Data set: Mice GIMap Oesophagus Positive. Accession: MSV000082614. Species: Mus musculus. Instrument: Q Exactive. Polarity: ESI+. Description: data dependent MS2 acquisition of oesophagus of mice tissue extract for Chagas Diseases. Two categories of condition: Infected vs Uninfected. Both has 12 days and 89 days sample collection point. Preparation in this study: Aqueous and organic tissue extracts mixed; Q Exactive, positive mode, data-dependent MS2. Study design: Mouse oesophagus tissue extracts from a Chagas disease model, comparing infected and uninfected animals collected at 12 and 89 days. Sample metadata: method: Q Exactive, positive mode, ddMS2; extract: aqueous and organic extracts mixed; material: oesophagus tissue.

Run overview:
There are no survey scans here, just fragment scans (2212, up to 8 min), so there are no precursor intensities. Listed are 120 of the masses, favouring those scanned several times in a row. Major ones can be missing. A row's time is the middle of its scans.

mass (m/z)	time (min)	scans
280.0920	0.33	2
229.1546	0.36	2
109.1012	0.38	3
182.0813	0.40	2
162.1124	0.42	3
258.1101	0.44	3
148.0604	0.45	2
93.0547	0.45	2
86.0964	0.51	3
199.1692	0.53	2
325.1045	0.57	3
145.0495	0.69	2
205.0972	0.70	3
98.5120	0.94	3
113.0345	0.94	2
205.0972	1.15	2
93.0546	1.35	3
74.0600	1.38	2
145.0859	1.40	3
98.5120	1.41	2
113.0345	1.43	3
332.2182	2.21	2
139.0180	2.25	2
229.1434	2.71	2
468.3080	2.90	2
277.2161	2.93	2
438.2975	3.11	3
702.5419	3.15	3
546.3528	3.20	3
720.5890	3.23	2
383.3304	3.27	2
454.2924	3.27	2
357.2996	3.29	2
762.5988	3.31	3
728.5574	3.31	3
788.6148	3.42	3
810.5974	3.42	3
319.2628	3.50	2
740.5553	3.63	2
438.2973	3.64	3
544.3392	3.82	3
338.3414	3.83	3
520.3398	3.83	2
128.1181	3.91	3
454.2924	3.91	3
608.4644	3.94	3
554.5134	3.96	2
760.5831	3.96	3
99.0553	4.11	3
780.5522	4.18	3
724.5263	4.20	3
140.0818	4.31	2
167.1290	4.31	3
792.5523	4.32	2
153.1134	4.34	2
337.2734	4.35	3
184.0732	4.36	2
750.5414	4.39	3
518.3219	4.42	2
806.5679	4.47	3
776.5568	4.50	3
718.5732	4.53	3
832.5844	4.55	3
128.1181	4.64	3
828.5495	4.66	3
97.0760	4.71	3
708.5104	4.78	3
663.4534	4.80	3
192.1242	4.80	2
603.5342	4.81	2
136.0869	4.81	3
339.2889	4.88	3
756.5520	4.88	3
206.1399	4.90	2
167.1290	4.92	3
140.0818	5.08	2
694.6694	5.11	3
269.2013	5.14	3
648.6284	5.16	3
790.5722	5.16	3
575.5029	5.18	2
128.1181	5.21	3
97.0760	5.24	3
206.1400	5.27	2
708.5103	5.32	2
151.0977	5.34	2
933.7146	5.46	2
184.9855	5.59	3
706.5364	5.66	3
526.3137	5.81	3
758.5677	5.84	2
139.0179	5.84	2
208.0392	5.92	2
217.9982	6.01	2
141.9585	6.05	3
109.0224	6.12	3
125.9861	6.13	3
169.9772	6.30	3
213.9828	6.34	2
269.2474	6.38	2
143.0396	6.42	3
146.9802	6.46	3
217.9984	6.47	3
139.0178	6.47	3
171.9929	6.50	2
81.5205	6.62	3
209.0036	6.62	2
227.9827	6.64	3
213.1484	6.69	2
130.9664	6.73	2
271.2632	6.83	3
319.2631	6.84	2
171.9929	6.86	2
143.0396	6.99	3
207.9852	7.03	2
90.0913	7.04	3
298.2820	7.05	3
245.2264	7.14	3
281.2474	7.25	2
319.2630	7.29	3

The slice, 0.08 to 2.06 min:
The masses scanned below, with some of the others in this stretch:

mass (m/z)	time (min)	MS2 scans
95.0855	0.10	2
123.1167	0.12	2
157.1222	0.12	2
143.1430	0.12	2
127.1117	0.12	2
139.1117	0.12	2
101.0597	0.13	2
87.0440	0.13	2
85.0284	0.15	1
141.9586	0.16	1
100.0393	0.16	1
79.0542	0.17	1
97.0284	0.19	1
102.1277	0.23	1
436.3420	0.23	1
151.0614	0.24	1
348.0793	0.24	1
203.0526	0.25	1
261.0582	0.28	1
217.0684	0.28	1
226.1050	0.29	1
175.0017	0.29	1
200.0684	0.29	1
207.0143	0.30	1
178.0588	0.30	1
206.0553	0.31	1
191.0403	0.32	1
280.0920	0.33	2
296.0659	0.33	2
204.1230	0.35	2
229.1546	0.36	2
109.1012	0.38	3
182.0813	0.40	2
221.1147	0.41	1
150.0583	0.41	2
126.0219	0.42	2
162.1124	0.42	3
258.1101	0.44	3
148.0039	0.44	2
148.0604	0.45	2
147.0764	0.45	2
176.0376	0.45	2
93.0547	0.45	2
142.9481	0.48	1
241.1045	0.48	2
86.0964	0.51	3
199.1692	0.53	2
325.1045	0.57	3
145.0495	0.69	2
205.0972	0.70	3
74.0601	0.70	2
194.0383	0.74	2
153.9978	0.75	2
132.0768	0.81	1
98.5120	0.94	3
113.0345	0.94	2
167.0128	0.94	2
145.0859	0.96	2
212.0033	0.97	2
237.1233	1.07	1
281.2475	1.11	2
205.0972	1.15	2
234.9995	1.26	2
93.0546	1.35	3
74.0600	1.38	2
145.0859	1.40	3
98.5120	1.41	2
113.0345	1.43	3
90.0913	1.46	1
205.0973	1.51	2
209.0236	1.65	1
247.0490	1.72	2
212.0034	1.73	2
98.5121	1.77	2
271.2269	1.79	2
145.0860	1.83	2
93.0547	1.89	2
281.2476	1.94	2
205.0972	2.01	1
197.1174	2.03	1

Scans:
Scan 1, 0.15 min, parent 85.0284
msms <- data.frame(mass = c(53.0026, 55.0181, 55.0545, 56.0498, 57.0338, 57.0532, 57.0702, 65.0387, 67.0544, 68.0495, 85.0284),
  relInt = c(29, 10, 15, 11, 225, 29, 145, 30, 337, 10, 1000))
Composition C4H5O2+; not identified further. May be an in-source fragment.

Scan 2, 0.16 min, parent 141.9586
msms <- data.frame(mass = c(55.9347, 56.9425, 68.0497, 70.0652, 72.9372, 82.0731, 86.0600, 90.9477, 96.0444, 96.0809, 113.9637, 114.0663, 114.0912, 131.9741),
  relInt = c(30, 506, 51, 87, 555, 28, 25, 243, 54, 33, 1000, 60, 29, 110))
Likely inorganic or metal-containing ion. Estimated probability 0.80.

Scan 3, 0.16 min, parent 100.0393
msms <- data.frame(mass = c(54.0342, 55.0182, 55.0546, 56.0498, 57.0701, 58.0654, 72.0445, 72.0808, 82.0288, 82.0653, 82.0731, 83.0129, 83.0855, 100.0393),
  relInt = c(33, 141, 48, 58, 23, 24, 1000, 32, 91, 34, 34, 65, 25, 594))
[M+H]+ of C4H5NO2; best candidate, uncertain: Succinimide, O=C1CCC(=O)N1. Estimated probability 0.56.
Possible structures for C4H5NO2 [M+H]+ (probability):
- Succinimide, O=C1CCC(=O)N1 (0.56)
- 5-iminooxolan-2-one, N=C1CCC(=O)O1 (0.12)
- other (0.32)
Peaks:
- 55.0182: C3H3O+ loss of CH3NO
- 56.0498: C3H6N+ loss of CO2
- 72.0445: C3H6NO+ loss of CO
- 82.0288: C4H4NO+ loss of H2O
- 83.0129: C4H3O2+ loss of NH3
- 100.0393: C4H6NO2+ (precursor)

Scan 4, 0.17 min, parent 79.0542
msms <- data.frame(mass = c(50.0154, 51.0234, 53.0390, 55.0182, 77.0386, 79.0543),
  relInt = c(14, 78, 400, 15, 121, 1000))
Composition C6H7+; not identified further. Estimated probability 1.00.
Peaks:
- 51.0234: C4H3+ loss of C2H4
- 53.0390: C4H5+ loss of C2H2
- 79.0543: C6H7+ (precursor)

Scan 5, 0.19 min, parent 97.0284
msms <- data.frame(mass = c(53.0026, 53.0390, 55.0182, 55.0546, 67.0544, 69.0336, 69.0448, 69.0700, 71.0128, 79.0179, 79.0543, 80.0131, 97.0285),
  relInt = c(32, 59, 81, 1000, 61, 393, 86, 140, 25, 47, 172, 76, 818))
Likely formula C5H4O2 ([M+H]+, ion C5H5O2+).

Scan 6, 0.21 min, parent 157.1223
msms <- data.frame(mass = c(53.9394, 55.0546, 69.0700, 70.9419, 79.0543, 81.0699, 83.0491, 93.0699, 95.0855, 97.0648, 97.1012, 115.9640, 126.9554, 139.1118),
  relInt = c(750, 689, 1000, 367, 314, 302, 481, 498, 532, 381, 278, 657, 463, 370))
Losses from the precursor: H2O to 139.1118, C2H4O2 to 97.1012. Small ions: 139.1118 C9H15O+, 97.1012 C7H13+, 97.0648 C6H9O+, 95.0855 C7H11+, 83.0491 C5H7O+, 81.0699 C6H9+, 69.0700 C5H9+, 55.0546 C4H7+.

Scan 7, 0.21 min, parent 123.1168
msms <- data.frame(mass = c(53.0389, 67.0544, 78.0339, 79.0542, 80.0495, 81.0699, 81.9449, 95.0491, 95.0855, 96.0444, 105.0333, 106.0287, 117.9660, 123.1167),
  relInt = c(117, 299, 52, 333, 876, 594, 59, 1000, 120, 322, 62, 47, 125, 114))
Composition C9H15+; not identified further.

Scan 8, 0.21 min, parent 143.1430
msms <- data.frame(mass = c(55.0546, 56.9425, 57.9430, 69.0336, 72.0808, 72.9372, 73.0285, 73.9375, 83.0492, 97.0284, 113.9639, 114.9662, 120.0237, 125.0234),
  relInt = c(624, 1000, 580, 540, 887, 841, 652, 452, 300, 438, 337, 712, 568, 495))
Likely formula C9H18O ([M+H]+, ion C9H19O+). Much of the strong signal is not assigned to this ion.

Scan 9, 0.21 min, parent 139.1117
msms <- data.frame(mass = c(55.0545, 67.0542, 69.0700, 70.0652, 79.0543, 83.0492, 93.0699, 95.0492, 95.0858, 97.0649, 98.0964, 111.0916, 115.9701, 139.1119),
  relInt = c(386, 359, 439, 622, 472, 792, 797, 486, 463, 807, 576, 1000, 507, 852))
Losses from the precursor: C3H6 to 97.0649, C2H6O to 93.0699, C4H8 to 83.0492. Small ions: 111.0916 C6H11N2+, 98.0964 C6H12N+, 97.0649 C6H9O+, 95.0858 C7H11+, 95.0492 C6H7O+, 93.0699 C7H9+, 83.0492 C5H7O+, 79.0543 C6H7+, 70.0652 C4H8N+, 69.0700 C5H9+, 67.0542 C5H7+, 55.0545 C4H7+.

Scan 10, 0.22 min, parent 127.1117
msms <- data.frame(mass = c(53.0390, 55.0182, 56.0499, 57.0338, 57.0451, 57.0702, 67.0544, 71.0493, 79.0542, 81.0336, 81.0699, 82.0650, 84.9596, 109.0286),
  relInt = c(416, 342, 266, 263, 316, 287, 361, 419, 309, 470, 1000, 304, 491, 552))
Likely formula C8H14O ([M+H]+, ion C8H15O+).

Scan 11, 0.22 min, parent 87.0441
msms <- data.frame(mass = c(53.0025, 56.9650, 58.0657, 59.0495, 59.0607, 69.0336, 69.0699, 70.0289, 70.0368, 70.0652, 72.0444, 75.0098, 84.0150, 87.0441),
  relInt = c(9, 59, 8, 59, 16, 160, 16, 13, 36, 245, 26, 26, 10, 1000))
Losses from the precursor: H2O to 69.0336, CO to 59.0495. Small ions: 69.0336 C4H5O+, 59.0495 C3H7O+.

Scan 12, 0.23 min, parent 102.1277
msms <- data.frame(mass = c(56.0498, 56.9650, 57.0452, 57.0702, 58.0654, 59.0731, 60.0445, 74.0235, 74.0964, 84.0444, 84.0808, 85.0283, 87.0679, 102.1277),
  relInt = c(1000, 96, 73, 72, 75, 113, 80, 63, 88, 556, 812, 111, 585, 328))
Likely formula C6H15N ([M+H]+, ion C6H16N+).

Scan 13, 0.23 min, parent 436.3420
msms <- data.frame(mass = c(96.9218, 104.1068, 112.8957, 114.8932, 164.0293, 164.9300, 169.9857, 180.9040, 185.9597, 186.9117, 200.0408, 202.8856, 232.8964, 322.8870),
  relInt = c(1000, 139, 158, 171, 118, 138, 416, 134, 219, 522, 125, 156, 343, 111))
Composition C26H46NO4+; not identified further. This scan alone may not settle the call. Much of the strong signal is not assigned to this ion.

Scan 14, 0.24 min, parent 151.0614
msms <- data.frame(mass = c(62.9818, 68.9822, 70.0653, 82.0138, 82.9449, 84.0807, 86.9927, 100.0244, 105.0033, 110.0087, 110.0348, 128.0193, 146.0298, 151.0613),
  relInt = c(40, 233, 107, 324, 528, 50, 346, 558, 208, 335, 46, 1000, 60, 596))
Composition C5H12NO2S+; not identified further. What was isolated is the M+1 isotope of that ion.

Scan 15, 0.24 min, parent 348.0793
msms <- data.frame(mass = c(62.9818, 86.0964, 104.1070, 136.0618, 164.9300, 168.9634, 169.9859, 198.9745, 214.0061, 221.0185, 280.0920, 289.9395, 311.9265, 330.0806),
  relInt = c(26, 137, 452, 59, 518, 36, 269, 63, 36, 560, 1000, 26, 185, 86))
Small ions: 136.0618 C5H6N5+, 104.1070 C5H14NO+, 86.0964 C5H12N+.

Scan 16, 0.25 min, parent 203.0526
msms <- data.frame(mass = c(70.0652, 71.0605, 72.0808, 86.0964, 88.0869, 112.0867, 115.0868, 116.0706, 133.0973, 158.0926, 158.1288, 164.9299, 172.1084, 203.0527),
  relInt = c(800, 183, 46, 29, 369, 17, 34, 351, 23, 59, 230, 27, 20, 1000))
Small ions: 71.0605 C3H7N2+.

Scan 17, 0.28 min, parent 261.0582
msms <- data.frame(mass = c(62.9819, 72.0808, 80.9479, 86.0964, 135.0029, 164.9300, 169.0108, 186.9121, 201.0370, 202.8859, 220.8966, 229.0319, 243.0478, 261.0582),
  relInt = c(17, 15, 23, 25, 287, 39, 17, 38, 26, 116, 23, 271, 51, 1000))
Likely formula C8H14O8 ([M+Na]+, ion C8H14NaO8+).

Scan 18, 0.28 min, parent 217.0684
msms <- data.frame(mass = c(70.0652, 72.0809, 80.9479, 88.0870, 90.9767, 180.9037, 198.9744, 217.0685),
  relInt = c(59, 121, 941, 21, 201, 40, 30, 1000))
Likely inorganic or metal-containing ion. This scan alone may not settle the call. Estimated probability 0.78.

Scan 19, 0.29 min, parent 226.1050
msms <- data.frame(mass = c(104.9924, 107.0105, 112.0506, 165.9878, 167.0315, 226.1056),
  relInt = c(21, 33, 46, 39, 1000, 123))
Likely Acetylcarnitine, CC(=O)OC(CC(=O)O)C[N+](C)(C)C (C9H17NO4, [M+Na]+). Estimated probability 0.78.
Possible structures for C9H18NO4 [M+Na]+ (probability):
- Acetylcarnitine, CC(=O)OC(CC(=O)O)C[N+](C)(C)C (0.78)
- other (0.22)
Peaks:
- 167.0315: C6H8NaO4+ loss of C3H9N
- 226.1056: C9H17NNaO4+ (precursor)

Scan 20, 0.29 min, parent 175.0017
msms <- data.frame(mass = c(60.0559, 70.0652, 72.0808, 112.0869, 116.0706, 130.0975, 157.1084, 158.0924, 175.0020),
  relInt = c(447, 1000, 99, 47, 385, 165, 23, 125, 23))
No confident match or formula.

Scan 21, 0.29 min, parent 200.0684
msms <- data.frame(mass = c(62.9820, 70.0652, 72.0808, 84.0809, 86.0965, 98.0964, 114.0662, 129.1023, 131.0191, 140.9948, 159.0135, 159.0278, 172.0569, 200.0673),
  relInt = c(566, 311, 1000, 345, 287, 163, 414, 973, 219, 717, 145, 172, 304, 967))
Composition C7H15KNO3+; not identified further. Another ion of the same compound would help confirm this.

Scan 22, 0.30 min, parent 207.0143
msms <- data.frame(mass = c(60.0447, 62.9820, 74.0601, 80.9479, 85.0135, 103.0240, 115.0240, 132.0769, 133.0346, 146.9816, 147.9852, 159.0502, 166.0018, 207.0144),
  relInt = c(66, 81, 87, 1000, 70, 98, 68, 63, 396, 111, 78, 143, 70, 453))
Ion formula probably C5H9KN2NaO3+. Another ion of the same compound would help confirm this. Much of the strong signal is not assigned to this ion.

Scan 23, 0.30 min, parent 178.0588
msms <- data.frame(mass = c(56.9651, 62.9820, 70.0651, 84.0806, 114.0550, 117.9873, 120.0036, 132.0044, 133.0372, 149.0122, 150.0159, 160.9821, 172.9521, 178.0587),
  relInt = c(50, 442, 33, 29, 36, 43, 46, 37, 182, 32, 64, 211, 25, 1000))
Composition C6H9N3NaO2+; not identified further.

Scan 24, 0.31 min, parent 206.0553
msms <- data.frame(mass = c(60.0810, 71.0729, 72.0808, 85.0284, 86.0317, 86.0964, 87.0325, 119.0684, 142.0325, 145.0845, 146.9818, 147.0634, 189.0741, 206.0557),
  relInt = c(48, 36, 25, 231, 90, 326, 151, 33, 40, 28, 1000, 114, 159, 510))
Likely Phosphocholine, C[N+](C)(C)CCOP(=O)([O-])O (C5H14NO4P, [M+Na]+). Estimated probability 0.87.
Possible structures for C5H14NO4P [M+Na]+ (probability):
- Phosphocholine, C[N+](C)(C)CCOP(=O)([O-])O (0.87)
- other (0.13)
Peaks:
- 60.0810: C3H10N+ protonated trimethylamine
- 86.0964: C5H12N+ loss of H2NaO4P
- 146.9818: C2H5NaO4P+ loss of C3H9N
- 206.0557: C5H14NNaO4P+ (precursor)

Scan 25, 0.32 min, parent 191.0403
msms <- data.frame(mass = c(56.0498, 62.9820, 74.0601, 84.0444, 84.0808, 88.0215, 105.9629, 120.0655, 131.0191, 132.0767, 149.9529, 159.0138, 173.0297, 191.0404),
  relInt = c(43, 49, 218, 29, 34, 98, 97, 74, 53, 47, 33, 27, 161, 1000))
Losses from the precursor: H2O to 173.0297, CH4O to 159.0138, C2H4O2 to 131.0191. Small ions: 120.0655 C4H10NO3+.

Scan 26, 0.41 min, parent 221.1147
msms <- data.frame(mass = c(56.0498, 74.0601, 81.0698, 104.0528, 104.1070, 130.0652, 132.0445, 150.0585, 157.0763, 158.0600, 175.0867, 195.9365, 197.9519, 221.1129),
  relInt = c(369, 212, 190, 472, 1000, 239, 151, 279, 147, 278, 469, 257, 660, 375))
Ion formula probably C11H18NaO3+. Another ion of the same compound would help confirm this. Much of the strong signal is not assigned to this ion.

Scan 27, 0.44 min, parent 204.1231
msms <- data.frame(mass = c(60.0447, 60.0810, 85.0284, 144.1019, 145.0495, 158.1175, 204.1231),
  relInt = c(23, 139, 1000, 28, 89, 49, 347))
Comes out with scan 19, and the two masses fit one molecule, C9H17NO4, as [M+Na]+ there and [M+H]+ here. Neutral formula C9H17NO4 ([M+H]+); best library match Acetylcarnitine, SMILES CC(=O)OC(CC(=O)[O-])C[N+](C)(C)C. Shorthand CAR 2:0.
Peaks:
- 60.0810: C3H10N+ protonated trimethylamine
- 85.0284: C4H5O2+ acylcarnitine marker
- 144.1019: C7H14NO2+ loss of C2H4O2
- 145.0495: C6H9O4+ loss of C3H9N
- 204.1231: C9H18NO4+ (precursor)

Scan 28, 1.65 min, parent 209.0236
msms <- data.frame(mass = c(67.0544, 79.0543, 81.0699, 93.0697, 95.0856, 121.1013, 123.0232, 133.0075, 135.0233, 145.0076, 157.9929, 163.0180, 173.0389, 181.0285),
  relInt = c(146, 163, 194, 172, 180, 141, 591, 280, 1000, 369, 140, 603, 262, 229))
Losses from the precursor: CH2O2 to 163.0180, CH2O2 + H2O to 145.0076, C2H2O3 to 135.0233, C3H2O3 to 123.0232.

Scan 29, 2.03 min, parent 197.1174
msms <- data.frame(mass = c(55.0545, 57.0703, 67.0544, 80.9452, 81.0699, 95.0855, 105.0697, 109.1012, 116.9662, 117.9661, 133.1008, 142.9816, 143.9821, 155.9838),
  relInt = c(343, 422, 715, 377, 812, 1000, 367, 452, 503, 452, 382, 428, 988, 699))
Losses from the precursor: CH2O2 + H2O to 133.1008. Small ions: 133.1008 C10H13+, 109.1012 C8H13+, 105.0697 C8H9+, 95.0855 C7H11+, 81.0699 C6H9+, 67.0544 C5H7+, 57.0703 C4H9+, 55.0545 C4H7+.

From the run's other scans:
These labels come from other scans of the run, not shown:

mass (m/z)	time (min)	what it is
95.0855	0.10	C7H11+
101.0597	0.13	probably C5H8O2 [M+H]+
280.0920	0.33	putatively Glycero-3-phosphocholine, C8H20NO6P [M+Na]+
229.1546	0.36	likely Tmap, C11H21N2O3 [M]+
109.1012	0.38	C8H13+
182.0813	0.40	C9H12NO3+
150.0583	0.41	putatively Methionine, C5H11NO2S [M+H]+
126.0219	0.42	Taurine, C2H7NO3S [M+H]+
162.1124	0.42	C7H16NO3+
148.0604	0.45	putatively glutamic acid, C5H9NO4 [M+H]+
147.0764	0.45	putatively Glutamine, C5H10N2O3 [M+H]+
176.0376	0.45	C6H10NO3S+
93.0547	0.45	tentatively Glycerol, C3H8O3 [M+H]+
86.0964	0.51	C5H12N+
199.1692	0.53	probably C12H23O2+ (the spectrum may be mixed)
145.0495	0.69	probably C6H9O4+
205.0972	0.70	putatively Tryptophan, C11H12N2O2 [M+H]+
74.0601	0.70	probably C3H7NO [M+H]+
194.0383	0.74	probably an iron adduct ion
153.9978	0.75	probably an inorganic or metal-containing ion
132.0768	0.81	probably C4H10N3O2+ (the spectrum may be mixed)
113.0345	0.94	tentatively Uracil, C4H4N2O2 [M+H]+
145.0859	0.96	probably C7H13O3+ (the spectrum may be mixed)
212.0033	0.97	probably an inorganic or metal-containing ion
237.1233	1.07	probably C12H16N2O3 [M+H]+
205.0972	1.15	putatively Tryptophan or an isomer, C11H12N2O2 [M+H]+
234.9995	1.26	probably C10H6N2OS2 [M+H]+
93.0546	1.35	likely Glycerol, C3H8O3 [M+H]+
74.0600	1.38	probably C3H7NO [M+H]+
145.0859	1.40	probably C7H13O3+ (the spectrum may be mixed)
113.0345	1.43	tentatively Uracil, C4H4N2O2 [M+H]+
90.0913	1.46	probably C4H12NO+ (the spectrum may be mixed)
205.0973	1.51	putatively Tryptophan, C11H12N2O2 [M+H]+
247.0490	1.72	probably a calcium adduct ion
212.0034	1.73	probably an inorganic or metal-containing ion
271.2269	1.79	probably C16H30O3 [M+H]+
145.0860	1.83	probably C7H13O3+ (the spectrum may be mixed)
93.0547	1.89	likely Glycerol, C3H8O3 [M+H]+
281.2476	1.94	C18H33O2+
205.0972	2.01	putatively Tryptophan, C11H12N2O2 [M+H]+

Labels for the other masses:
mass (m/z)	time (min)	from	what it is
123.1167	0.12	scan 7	probably C9H15+
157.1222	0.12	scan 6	unknown
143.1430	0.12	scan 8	probably C9H18O [M+H]+ (the spectrum may be mixed)
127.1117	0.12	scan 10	probably C8H14O [M+H]+
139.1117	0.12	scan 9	unknown
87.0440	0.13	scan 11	unknown
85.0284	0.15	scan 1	probably C4H5O2+
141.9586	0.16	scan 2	probably an inorganic or metal-containing ion
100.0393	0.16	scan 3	tentatively Succinimide, C4H5NO2 [M+H]+
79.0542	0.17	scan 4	C6H7+
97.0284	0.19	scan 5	probably C5H4O2 [M+H]+
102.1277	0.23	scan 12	probably C6H15N [M+H]+
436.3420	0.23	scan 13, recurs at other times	probably C26H46NO4+ (the spectrum may be mixed) (perhaps background, or a peak's tail)
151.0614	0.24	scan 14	perhaps an isotope peak of C5H12NO2S+
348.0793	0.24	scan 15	unknown
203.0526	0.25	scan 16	unknown
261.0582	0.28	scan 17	probably C8H14O8 [M+Na]+
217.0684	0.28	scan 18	probably an inorganic or metal-containing ion
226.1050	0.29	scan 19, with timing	probably [M+Na]+ of the molecule that gives 204.1230 (putatively Acetylcarnitine)
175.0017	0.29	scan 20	unknown
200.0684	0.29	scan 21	probably C7H15KNO3+
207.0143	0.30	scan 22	tentatively C5H9KN2NaO3+ (the spectrum may be mixed)
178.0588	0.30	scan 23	probably C6H9N3NaO2+
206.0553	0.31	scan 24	likely Phosphocholine, C5H14NO4P [M+Na]+
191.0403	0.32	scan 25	unknown
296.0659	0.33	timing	probably [M+K]+ of the molecule that gives 280.0920 (putatively Glycero-3-phosphocholine)
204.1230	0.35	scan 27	putatively Acetylcarnitine, C9H17NO4 [M+H]+
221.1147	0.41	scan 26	tentatively C11H18NaO3+ (the spectrum may be mixed)
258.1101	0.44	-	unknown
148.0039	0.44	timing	probably [M+Na]+ of the molecule that gives 126.0219 (Taurine)
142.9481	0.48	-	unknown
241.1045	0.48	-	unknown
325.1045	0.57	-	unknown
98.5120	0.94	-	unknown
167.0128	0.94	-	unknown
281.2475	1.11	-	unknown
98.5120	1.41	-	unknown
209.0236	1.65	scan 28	unknown
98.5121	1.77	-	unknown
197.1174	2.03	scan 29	unknown

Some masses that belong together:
- At 0.33 min, 2 masses probably come from one molecule, putatively Glycero-3-phosphocholine (C8H20NO6P): 280.0920 [M+Na]+ and 296.0659 [M+K]+.
- At 0.35 min, 2 masses probably come from one molecule, putatively Acetylcarnitine (C9H17NO4): 204.1230 [M+H]+ and 226.1050 [M+Na]+.
- At 0.42 min, 2 masses probably come from one molecule, Taurine (C2H7NO3S): 126.0219 [M+H]+ and 148.0039 [M+Na]+.